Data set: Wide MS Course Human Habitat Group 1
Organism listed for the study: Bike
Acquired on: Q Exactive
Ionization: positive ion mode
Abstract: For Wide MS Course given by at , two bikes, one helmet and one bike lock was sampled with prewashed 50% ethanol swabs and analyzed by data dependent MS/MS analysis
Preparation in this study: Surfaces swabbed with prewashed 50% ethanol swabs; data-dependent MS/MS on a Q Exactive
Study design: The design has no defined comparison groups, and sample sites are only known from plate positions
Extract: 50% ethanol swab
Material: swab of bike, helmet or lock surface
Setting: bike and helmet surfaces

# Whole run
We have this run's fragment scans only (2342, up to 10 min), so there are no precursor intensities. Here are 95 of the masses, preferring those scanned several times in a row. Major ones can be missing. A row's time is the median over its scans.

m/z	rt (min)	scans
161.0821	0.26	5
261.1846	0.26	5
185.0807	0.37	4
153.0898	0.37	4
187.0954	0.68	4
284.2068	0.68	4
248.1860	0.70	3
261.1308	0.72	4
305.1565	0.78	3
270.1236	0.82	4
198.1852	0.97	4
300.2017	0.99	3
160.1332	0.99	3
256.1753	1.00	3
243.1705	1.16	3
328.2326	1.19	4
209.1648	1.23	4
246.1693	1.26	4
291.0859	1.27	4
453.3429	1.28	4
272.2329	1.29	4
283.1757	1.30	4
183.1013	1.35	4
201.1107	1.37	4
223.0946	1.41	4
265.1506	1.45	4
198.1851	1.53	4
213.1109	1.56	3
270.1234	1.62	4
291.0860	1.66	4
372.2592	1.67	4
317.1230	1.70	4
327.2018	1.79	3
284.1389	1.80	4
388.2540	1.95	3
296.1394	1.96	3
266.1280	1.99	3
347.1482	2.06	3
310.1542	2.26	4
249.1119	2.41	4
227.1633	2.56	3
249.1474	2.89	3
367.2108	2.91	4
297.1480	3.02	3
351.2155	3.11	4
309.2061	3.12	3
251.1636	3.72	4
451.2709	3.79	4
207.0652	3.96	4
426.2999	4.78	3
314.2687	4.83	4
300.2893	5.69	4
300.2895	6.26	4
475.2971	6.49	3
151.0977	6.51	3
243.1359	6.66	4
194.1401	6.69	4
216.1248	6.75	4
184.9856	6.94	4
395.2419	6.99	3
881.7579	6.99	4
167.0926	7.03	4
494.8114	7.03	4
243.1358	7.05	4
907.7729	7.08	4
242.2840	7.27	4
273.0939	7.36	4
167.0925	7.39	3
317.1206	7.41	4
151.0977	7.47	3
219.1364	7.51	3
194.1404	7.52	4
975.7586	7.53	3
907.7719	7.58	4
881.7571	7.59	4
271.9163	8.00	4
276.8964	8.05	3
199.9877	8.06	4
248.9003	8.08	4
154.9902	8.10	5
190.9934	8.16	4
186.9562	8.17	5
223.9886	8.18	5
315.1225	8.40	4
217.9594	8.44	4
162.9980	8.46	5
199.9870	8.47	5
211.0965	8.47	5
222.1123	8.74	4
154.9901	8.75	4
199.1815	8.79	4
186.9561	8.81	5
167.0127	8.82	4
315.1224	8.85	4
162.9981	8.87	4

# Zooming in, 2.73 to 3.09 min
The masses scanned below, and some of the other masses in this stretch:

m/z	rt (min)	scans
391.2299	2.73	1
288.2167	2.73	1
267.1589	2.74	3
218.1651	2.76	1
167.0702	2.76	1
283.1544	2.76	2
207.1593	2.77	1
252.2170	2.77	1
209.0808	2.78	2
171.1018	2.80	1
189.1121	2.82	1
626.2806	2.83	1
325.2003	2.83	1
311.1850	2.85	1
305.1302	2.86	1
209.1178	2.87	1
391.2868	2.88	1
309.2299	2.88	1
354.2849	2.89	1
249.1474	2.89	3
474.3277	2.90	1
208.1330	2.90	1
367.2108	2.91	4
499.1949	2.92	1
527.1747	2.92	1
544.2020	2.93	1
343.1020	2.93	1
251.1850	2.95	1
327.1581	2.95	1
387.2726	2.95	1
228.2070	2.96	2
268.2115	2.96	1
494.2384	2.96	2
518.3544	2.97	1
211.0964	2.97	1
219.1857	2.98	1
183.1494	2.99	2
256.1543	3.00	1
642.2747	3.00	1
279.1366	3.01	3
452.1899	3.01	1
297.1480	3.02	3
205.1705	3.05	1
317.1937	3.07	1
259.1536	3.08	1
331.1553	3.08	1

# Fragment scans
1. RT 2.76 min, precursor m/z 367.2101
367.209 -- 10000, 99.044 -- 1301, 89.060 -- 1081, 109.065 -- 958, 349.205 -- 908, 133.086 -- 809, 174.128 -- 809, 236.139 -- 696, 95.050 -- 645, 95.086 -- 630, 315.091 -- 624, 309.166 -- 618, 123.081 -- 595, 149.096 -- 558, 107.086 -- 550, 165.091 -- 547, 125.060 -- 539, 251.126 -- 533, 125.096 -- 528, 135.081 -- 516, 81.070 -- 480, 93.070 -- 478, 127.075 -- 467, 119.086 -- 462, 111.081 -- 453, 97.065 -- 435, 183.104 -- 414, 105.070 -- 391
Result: By mass alone: 174.128 C12H16N+, 149.096 C10H13O+, 135.081 C9H11O+, 133.086 C6H13O3+, 127.075 C7H11O2+, 125.096 C8H13O+, 125.060 C7H9O2+, 123.081 C8H11O+, 119.086 C9H11+, 111.081 C7H11O+, 109.065 C7H9O+, 107.086 C8H11+, 105.070 C8H9+, 99.044 C5H7O2+, 97.065 C6H9O+, 95.086 C7H11+, 95.050 C6H7O+, 93.070 C7H9+, 89.060 C4H9O2+, 81.070 C6H9+. Possible markers: 133.086 (polyethylene glycol unit), 89.060 (polyethylene glycol unit).

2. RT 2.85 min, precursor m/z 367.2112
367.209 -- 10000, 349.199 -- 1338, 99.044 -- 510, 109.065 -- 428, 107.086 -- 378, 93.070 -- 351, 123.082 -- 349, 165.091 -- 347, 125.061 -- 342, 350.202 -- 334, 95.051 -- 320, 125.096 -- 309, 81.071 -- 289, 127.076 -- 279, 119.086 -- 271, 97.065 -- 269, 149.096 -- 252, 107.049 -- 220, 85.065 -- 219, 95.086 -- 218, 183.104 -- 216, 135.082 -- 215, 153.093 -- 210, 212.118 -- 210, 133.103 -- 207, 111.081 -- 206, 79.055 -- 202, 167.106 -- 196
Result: Best ion formula, uncertain: C18H32NaO6+. Estimated probability 0.77.
Peaks: 367.209 C18H32NaO6+ (precursor); 349.199 C18H30NaO5+ (loss of H2O); 167.106 C10H15O2+; 165.091 C10H13O2+; 149.096 C10H13O+; 127.076 C7H11O2+; 125.096 C8H13O+; 119.086 C9H11+; 111.081 C7H11O+; 109.065 C7H9O+; 107.086 C8H11+; 107.049 C7H7O+; 99.044 C5H7O2+; 97.065 C6H9O+; 95.086 C7H11+; 93.070 C7H9+; 85.065 C5H9O+; 81.071 C6H9+; 79.055 C6H7+

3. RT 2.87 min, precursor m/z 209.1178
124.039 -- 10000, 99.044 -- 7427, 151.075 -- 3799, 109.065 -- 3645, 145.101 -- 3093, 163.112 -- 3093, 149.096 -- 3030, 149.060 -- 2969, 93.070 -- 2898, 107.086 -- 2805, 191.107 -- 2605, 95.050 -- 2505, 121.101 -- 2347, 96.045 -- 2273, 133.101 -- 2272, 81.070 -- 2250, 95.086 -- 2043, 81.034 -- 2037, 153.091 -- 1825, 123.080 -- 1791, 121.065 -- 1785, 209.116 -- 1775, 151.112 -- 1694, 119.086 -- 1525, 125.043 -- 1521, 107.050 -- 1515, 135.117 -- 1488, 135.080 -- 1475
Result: Ion formula C12H17O3+; adduct and structure open. Estimated probability 1.00.
Peaks: 209.116 C12H17O3+ (precursor); 191.107 C12H15O2+ (loss of H2O); 163.112 C11H15O+ (loss of CH2O2); 153.091 C9H13O2+ (loss of C3H4O); 151.112 C10H15O+ (loss of C2H2O2); 151.075 C9H11O2+ (loss of C3H6O); 149.096 C10H13O+ (loss of C2H4O2); 149.060 C9H9O2+ (loss of C3H8O); 145.101 C11H13+ (loss of CH2O2 + H2O); 135.117 C10H15+ (loss of C2H2O3); 135.080 C9H11O+ (loss of C3H6O2); 133.101 C10H13+ (loss of C2H4O3); 123.080 C8H11O+ (loss of C4H6O2); 121.065 C8H9O+ (loss of C4H8O2); 119.086 C9H11+ (loss of C3H6O3); 109.065 C7H9O+ (loss of C5H8O2); 107.086 C8H11+ (loss of C4H6O3); 107.050 C7H7O+ (loss of C5H10O2); 99.044 C5H7O2+ (loss of C7H10O); 95.086 C7H11+ (loss of C5H6O3); 95.050 C6H7O+ (loss of C6H10O2); 93.070 C7H9+ (loss of C5H8O3); 81.070 C6H9+ (loss of C6H8O3); 81.034 C5H5O+ (loss of C7H12O2)

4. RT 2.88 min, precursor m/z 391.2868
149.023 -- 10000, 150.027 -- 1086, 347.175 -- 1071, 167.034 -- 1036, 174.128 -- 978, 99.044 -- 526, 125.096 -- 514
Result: By mass alone: 174.128 C12H16N+, 125.096 C8H13O+, 99.044 C5H7O2+.

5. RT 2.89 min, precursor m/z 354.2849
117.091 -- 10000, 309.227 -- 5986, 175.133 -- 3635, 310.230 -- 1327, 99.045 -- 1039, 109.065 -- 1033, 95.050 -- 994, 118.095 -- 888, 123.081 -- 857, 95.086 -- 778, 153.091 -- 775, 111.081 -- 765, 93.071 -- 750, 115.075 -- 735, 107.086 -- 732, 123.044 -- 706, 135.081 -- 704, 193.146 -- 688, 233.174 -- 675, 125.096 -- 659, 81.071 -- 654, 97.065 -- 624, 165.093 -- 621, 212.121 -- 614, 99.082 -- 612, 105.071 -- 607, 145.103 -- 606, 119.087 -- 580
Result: Ion C17H40NO6+, likely [M+NH4]+ of C17H36O6; structure open. Estimated probability 0.91.
Ranked candidates for C17H36O6 [M+NH4]+: CCOCC(C)OCC(C)OCC(C)OCC(C)OCC(C)O (17%); CCOC(C)COC(C)COC(C)COC(C)COC(C)CO (5%); none of these (78%)
Peaks: 309.227 C15H33O6+ (loss of C2H7N); 175.133 C9H19O3+; 153.091 C9H13O2+; 135.081 C9H11O+; 125.096 C8H13O+; 123.081 C8H11O+; 123.044 C7H7O2+; 117.091 C6H13O2+; 115.075 C6H11O2+; 111.081 C7H11O+; 109.065 C7H9O+; 107.086 C8H11+; 99.045 C5H7O2+; 97.065 C6H9O+; 95.086 C7H11+; 95.050 C6H7O+; 93.071 C7H9+

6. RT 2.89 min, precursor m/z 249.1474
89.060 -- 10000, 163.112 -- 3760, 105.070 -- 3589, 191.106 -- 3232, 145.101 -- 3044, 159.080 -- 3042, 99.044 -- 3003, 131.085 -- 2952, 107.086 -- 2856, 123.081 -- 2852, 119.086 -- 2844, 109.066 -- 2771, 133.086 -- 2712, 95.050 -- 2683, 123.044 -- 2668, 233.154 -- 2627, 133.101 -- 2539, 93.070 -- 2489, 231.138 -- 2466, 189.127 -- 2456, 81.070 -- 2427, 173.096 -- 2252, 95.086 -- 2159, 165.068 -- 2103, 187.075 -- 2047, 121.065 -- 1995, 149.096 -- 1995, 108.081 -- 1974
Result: Ion C15H21O3+, likely [M+H]+ of C15H20O3; structure open. Estimated probability 0.85.
Peaks: 231.138 C15H19O2+ (loss of H2O); 191.106 C12H15O2+ (loss of C3H6O); 189.127 C13H17O+ (loss of C2H4O2); 187.075 C12H11O2+; 173.096 C12H13O+ (loss of C3H8O2); 163.112 C11H15O+ (loss of C4H6O2); 159.080 C11H11O+ (loss of C4H10O2); 149.096 C10H13O+ (loss of C5H8O2); 145.101 C11H13+ (loss of C4H8O3); 133.101 C10H13+ (loss of C5H8O3); 131.085 C10H11+ (loss of C5H10O3); 123.081 C8H11O+ (loss of C7H10O2); 123.044 C7H7O2+ (loss of C8H14O); 121.065 C8H9O+ (loss of C7H12O2); 119.086 C9H11+ (loss of C6H10O3); 107.086 C8H11+ (loss of C7H10O3); 105.070 C8H9+ (loss of C7H12O3); 99.044 C5H7O2+ (loss of C10H14O); 95.086 C7H11+ (loss of C8H10O3); 95.050 C6H7O+ (loss of C9H14O2); 93.070 C7H9+ (loss of C8H12O3); 81.070 C6H9+ (loss of C9H12O3)

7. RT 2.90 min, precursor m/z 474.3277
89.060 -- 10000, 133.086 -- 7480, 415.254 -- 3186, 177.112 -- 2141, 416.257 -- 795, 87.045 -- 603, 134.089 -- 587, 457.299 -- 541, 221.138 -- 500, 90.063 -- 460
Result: Ion C21H48NO10+, likely [M+NH4]+ of C21H44O10; structure open. A better scan would help confirm this. Estimated probability 0.83.
Ranked candidates for C21H44O10 [M+NH4]+: CCCOCCOCCOCCOCCOCCOCCOCCOCCOCCO (36%); CC(C)OCCOCCOCCOCCOCCOCCOCCOCCOCCO (11%); CC(C)C(O)COCCOCCOCCOCCOCCOCCOCCOCCO (4%); none of these (49%)
Peaks: 457.299 C21H45O10+ (loss of NH3); 415.254 C18H39O10+ (loss of C3H9N); 221.138 C10H21O5+; 177.112 C8H17O4+; 133.086 C6H13O3+; 89.060 C4H9O2+; 87.045 C4H7O2+

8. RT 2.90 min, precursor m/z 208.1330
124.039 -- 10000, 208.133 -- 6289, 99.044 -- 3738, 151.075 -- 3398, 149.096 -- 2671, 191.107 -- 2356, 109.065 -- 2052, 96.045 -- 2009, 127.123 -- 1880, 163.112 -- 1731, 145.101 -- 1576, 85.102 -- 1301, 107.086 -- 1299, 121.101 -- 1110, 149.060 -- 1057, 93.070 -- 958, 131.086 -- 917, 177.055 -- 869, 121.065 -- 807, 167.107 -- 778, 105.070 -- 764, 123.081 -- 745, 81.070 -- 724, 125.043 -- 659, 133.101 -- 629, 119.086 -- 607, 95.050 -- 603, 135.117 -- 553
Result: Ion formula C12H18NO2+; adduct and structure open. Estimated probability 1.00. Likely class: Pyridines and derivatives.
Peaks: 208.133 C12H18NO2+ (precursor); 191.107 C12H15O2+ (loss of NH3); 167.107 C10H15O2+ (loss of C2H3N); 163.112 C11H15O+ (loss of CH3NO); 151.075 C9H11O2+ (loss of C3H7N); 149.096 C10H13O+ (loss of C2H5NO); 149.060 C9H9O2+ (loss of C3H9N); 145.101 C11H13+ (loss of CH5NO2); 135.117 C10H15+ (loss of C2H3NO2); 133.101 C10H13+ (loss of C2H5NO2); 131.086 C10H11+ (loss of C2H7NO2); 124.039 C6H6NO2+ (loss of C6H12); 123.081 C8H11O+ (loss of C4H7NO); 121.065 C8H9O+ (loss of C4H9NO); 119.086 C9H11+ (loss of C3H7NO2); 109.065 C7H9O+ (loss of C5H9NO); 107.086 C8H11+ (loss of C4H7NO2); 105.070 C8H9+ (loss of C4H9NO2); 99.044 C5H7O2+ (loss of C7H11N); 96.045 C5H6NO+ (loss of C7H12O); 95.050 C6H7O+ (loss of C6H11NO); 93.070 C7H9+ (loss of C5H9NO2); 85.102 C6H13+ (loss of C6H5NO2); 81.070 C6H9+ (loss of C6H9NO2)

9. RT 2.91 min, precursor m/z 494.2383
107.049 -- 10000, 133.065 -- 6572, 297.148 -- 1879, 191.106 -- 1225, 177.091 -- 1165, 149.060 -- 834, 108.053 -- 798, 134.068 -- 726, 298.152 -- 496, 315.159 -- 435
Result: C25H32O9, seen as [M+NH4]+. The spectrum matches 1,7-bis(4-hydroxyphenyl)-5-[(2R,3R,4S,5S,6R)-3,4,5-trihydroxy-6-(hydroxymethyl)oxan-2-yl]oxyheptan-3-one, c1cc(CCC(CC(=O)CCc2ccc(O)cc2)OC2OC(CO)C(O)C(O)C2O)ccc1O (MSI level 2). Regioisomers cannot be ruled out by MS2.
Peaks: 315.159 C19H23O4+ (loss of C6H13NO5); 297.148 C19H21O3+ (loss of C6H15NO6); 191.106 C12H15O2+; 177.091 C11H13O2+; 149.060 C9H9O2+; 133.065 C9H9O+; 107.049 C7H7O+

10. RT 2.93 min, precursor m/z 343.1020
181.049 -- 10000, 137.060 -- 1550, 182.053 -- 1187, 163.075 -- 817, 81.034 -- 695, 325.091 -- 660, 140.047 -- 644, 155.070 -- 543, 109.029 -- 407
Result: Ion formula C15H19O9+; adduct and structure open. Estimated probability 1.00.
Peaks: 325.091 C15H17O8+ (loss of H2O); 181.049 C9H9O4+ (loss of C6H10O5); 163.075 C10H11O2+ (loss of C5H8O7); 155.070 C8H11O3+ (loss of C7H8O6); 137.060 C8H9O2+; 109.029 C6H5O2+; 81.034 C5H5O+

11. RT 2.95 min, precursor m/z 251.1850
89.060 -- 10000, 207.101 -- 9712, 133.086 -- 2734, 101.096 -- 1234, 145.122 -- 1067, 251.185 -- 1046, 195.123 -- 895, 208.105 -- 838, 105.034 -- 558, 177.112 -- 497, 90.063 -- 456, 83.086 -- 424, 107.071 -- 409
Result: Tentatively Tetraethyleneglycol monobutyl ether, CCCCOCCOCCOCCOCCO or a related isomer (C12H26O5, [M+H]+). Estimated probability 0.50.
Ranked candidates for C12H26O5 [M+H]+: Tetraethyleneglycol monobutyl ether, CCCCOCCOCCOCCOCCO (32%); none of these (68%)
Peaks: 251.185 C12H27O5+ (precursor); 195.123 C8H19O5+ (loss of C4H8); 177.112 C8H17O4+ (loss of C4H10O); 145.122 C8H17O2+ (loss of C4H10O3); 133.086 C6H13O3+ (loss of C6H14O2); 107.071 C4H11O3+ (loss of C8H16O2); 101.096 C6H13O+ (loss of C6H14O4); 89.060 C4H9O2+ (loss of C8H18O3); 83.086 C6H11+

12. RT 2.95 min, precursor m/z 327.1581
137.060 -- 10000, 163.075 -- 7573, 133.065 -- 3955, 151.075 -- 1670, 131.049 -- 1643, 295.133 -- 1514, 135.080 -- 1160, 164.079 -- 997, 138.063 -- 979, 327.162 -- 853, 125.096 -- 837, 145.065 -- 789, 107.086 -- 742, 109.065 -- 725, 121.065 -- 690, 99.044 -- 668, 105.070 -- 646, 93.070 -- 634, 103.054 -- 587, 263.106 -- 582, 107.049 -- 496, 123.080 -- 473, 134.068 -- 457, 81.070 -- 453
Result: Ion formula C20H23O4+; adduct and structure open. Estimated probability 1.00.
Peaks: 327.162 C20H23O4+ (precursor); 295.133 C19H19O3+ (loss of CH4O); 263.106 C18H15O2+; 163.075 C10H11O2+ (loss of C10H12O2); 151.075 C9H11O2+ (loss of C11H12O2); 145.065 C10H9O+ (loss of C10H14O3); 137.060 C8H9O2+ (loss of C12H14O2); 135.080 C9H11O+ (loss of C11H12O3); 133.065 C9H9O+ (loss of C11H14O3); 131.049 C9H7O+ (loss of C11H16O3); 125.096 C8H13O+; 123.080 C8H11O+; 121.065 C8H9O+; 109.065 C7H9O+; 107.086 C8H11+; 107.049 C7H7O+; 105.070 C8H9+; 103.054 C8H7+; 99.044 C5H7O2+; 93.070 C7H9+; 81.070 C6H9+

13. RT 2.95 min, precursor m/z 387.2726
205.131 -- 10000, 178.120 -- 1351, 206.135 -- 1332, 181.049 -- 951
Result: Ion formula C20H36N4NaO2+; adduct and structure open. A better scan would help confirm this. Estimated probability 0.92.
Peaks: 205.131 C10H18N2NaO+ (loss of C10H18N2O); 178.120 C9H17NNaO+

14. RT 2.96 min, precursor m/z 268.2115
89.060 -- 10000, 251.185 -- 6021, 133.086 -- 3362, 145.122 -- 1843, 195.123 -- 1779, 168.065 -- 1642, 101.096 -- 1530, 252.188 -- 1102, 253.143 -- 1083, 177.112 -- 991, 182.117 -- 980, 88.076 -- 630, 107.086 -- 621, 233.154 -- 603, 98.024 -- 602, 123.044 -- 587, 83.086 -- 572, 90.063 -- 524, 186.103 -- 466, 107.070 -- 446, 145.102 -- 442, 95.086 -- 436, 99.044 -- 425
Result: Appears at about the same time as scan 11, and together they fit one molecule, C12H26O5, as [M+H]+ there and [M+NH4]+ here. Tentatively Tetraethyleneglycol monobutyl ether, CCCCOCCOCCOCCOCCO (C12H26O5, [M+NH4]+). Estimated probability 0.64.
Ranked candidates for C12H26O5 [M+NH4]+: Tetraethyleneglycol monobutyl ether, CCCCOCCOCCOCCOCCO (64%); none of these (36%)
Peaks: 251.185 C12H27O5+ (loss of NH3); 195.123 C8H19O5+ (loss of C4H11N); 145.122 C8H17O2+; 145.102 C11H13+; 133.086 C6H13O3+; 107.086 C8H11+; 107.070 C4H11O3+ (loss of C8H19NO2); 101.096 C6H13O+; 99.044 C5H7O2+; 95.086 C7H11+; 89.060 C4H9O2+; 83.086 C6H11+

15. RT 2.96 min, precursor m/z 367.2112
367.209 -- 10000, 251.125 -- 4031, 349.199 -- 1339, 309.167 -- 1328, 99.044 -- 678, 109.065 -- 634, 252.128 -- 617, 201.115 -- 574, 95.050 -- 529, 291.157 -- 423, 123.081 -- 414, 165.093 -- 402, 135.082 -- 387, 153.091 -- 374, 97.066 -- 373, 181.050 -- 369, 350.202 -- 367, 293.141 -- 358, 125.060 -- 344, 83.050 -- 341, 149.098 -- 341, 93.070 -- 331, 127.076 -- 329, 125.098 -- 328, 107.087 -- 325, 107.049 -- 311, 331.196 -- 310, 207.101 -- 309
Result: Likely magnesium adduct ion: MgC16H36O5Cl+. Estimated probability 0.67.

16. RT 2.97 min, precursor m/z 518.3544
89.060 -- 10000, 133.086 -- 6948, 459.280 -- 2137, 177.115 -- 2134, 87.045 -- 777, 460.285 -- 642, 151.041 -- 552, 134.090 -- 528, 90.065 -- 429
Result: Ion formula C23H52NO11+; adduct and structure open. Estimated probability 0.99.
Peaks: 459.280 C20H43O11+ (loss of C3H9N); 177.115 C11H15NO+•; 133.086 C6H13O3+; 89.060 C4H9O2+; 87.045 C4H7O2+

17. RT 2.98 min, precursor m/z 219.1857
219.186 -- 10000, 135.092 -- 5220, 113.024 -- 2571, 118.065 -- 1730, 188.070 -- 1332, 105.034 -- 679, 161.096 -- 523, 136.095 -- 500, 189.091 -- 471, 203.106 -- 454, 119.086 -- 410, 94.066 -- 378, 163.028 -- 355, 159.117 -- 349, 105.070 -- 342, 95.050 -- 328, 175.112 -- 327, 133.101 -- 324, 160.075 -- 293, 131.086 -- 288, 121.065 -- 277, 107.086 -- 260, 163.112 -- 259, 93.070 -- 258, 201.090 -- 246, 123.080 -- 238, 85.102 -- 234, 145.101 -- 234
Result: Ion C14H23N2+, likely [M+H]+ of C14H22N2; structure open. A better scan would help confirm this. Estimated probability 0.91.
Peaks: 219.186 C14H23N2+ (precursor); 159.117 C12H15+ (loss of C2H8N2); 145.101 C11H13+ (loss of C3H10N2); 135.092 C8H11N2+ (loss of C6H12); 133.101 C10H13+ (loss of C4H10N2); 131.086 C10H11+ (loss of C4H12N2); 119.086 C9H11+ (loss of C5H12N2); 118.065 C8H8N+ (loss of C6H15N); 107.086 C8H11+ (loss of C6H12N2); 105.070 C8H9+ (loss of C6H14N2); 94.066 C6H8N+ (loss of C8H15N); 93.070 C7H9+ (loss of C7H14N2); 85.102 C6H13+ (loss of C8H10N2)

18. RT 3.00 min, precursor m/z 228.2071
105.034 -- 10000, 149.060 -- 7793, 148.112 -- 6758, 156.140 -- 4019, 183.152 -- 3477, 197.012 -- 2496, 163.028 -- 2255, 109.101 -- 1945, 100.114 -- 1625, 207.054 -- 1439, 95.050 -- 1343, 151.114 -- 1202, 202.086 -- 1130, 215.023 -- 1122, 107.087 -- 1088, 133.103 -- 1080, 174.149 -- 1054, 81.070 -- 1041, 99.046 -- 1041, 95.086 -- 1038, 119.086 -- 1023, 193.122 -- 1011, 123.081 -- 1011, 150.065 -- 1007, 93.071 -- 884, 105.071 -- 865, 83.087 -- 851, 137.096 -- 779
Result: Best ion formula, uncertain: C12H26N3O+. A better scan would help confirm this. Some main peaks are unassigned, so the spectrum may be mixed.

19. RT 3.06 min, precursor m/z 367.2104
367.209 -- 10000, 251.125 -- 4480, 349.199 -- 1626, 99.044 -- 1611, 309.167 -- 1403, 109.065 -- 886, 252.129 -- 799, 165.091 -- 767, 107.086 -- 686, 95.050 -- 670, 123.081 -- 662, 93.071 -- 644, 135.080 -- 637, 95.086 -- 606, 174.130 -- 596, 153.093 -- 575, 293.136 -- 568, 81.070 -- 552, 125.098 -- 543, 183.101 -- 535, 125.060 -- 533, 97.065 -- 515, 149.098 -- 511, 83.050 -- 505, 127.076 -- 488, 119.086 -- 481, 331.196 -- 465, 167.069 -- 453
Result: Likely magnesium adduct ion: MgC16H36O5Cl+. Estimated probability 0.67.

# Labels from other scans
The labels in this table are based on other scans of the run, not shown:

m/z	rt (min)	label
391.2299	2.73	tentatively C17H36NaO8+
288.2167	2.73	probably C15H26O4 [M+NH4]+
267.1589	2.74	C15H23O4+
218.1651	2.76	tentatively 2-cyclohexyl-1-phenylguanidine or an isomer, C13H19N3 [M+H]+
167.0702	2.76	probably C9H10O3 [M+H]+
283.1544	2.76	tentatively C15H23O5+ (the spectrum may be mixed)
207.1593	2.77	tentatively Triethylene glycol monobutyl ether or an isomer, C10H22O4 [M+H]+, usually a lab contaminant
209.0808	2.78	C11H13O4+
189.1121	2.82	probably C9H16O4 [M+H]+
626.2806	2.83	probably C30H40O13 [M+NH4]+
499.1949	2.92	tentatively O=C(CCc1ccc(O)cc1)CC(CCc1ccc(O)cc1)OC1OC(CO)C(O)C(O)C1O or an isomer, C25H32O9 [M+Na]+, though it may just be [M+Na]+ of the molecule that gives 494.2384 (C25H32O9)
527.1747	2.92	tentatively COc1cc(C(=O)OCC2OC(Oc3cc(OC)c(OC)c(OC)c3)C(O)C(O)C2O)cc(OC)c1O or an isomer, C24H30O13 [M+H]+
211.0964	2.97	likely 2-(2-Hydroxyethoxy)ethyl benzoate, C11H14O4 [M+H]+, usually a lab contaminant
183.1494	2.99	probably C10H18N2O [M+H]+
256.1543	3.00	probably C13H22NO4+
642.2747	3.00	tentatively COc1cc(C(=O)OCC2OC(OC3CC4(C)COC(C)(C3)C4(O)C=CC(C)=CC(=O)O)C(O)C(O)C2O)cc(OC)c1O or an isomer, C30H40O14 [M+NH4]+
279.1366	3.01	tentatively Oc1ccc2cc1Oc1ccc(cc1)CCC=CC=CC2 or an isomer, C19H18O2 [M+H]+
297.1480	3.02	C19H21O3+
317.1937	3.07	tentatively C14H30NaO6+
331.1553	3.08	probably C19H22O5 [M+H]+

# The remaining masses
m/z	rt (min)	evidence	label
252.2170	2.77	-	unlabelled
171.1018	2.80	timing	probably [M+H-H2O]+ of the molecule that gives 189.1121 (C9H16O4)
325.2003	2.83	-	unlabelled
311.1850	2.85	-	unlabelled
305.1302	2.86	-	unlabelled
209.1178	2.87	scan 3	C12H17O3+
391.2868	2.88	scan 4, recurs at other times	unlabelled (perhaps background, or a peak's tail)
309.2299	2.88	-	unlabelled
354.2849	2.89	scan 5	probably C17H36O6 [M+NH4]+
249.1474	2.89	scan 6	probably C15H20O3 [M+H]+
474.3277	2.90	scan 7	probably C21H44O10 [M+NH4]+, in a PEG-type series, so probably a contaminant
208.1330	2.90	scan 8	C12H18NO2+
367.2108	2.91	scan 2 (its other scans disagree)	tentatively C18H32NaO6+
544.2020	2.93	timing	probably [M+NH4]+ of the molecule that gives 527.1747 (C24H30O13)
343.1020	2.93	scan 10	C15H19O9+
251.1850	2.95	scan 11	tentatively Tetraethyleneglycol monobutyl ether or an isomer, C12H26O5 [M+H]+, usually a lab contaminant
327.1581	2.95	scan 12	C20H23O4+
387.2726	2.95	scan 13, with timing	probably [2M+Na]+ of the molecule that gives 183.1494 (C10H18N2O)
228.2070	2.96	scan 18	tentatively C12H26N3O+ (the spectrum may be mixed)
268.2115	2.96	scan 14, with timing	probably [M+NH4]+ of the molecule that gives 251.1850 (tentatively Tetraethyleneglycol monobutyl ether or an isomer), usually a lab contaminant
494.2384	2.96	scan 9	putatively 1,7-bis(4-hydroxyphenyl)-5-[(2R,3R,4S,5S,6R)-3,4,5-trihydroxy-6-(hydroxymethyl)oxan-2-yl]oxyheptan-3-one or an isomer, C25H32O9 [M+NH4]+
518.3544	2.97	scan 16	C23H52NO11+, in a PEG-type series, so probably a contaminant
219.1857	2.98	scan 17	probably C14H22N2 [M+H]+
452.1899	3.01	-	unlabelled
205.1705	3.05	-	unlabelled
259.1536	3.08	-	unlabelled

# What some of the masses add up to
- At 2.82 min, 2 masses probably come from one molecule, C9H16O4: 189.1121 [M+H]+ and 171.1018 [M+H-H2O]+.
- At 2.92 min, 2 masses probably come from one molecule, tentatively COc1cc(C(=O)OCC2OC(Oc3cc(OC)c(OC)c(OC)c3)C(O)C(O)C2O)cc(OC)c1O or an isomer (C24H30O13): 527.1747 [M+H]+ and 544.2020 [M+NH4]+.
- At 2.95 min, 2 masses probably come from one molecule, tentatively Tetraethyleneglycol monobutyl ether or an isomer (C12H26O5), usually a lab contaminant: 251.1850 [M+H]+ and 268.2115 [M+NH4]+.
- At 2.99 min, 2 masses probably come from one molecule, C10H18N2O: 183.1494 [M+H]+ and 387.2726 [2M+Na]+.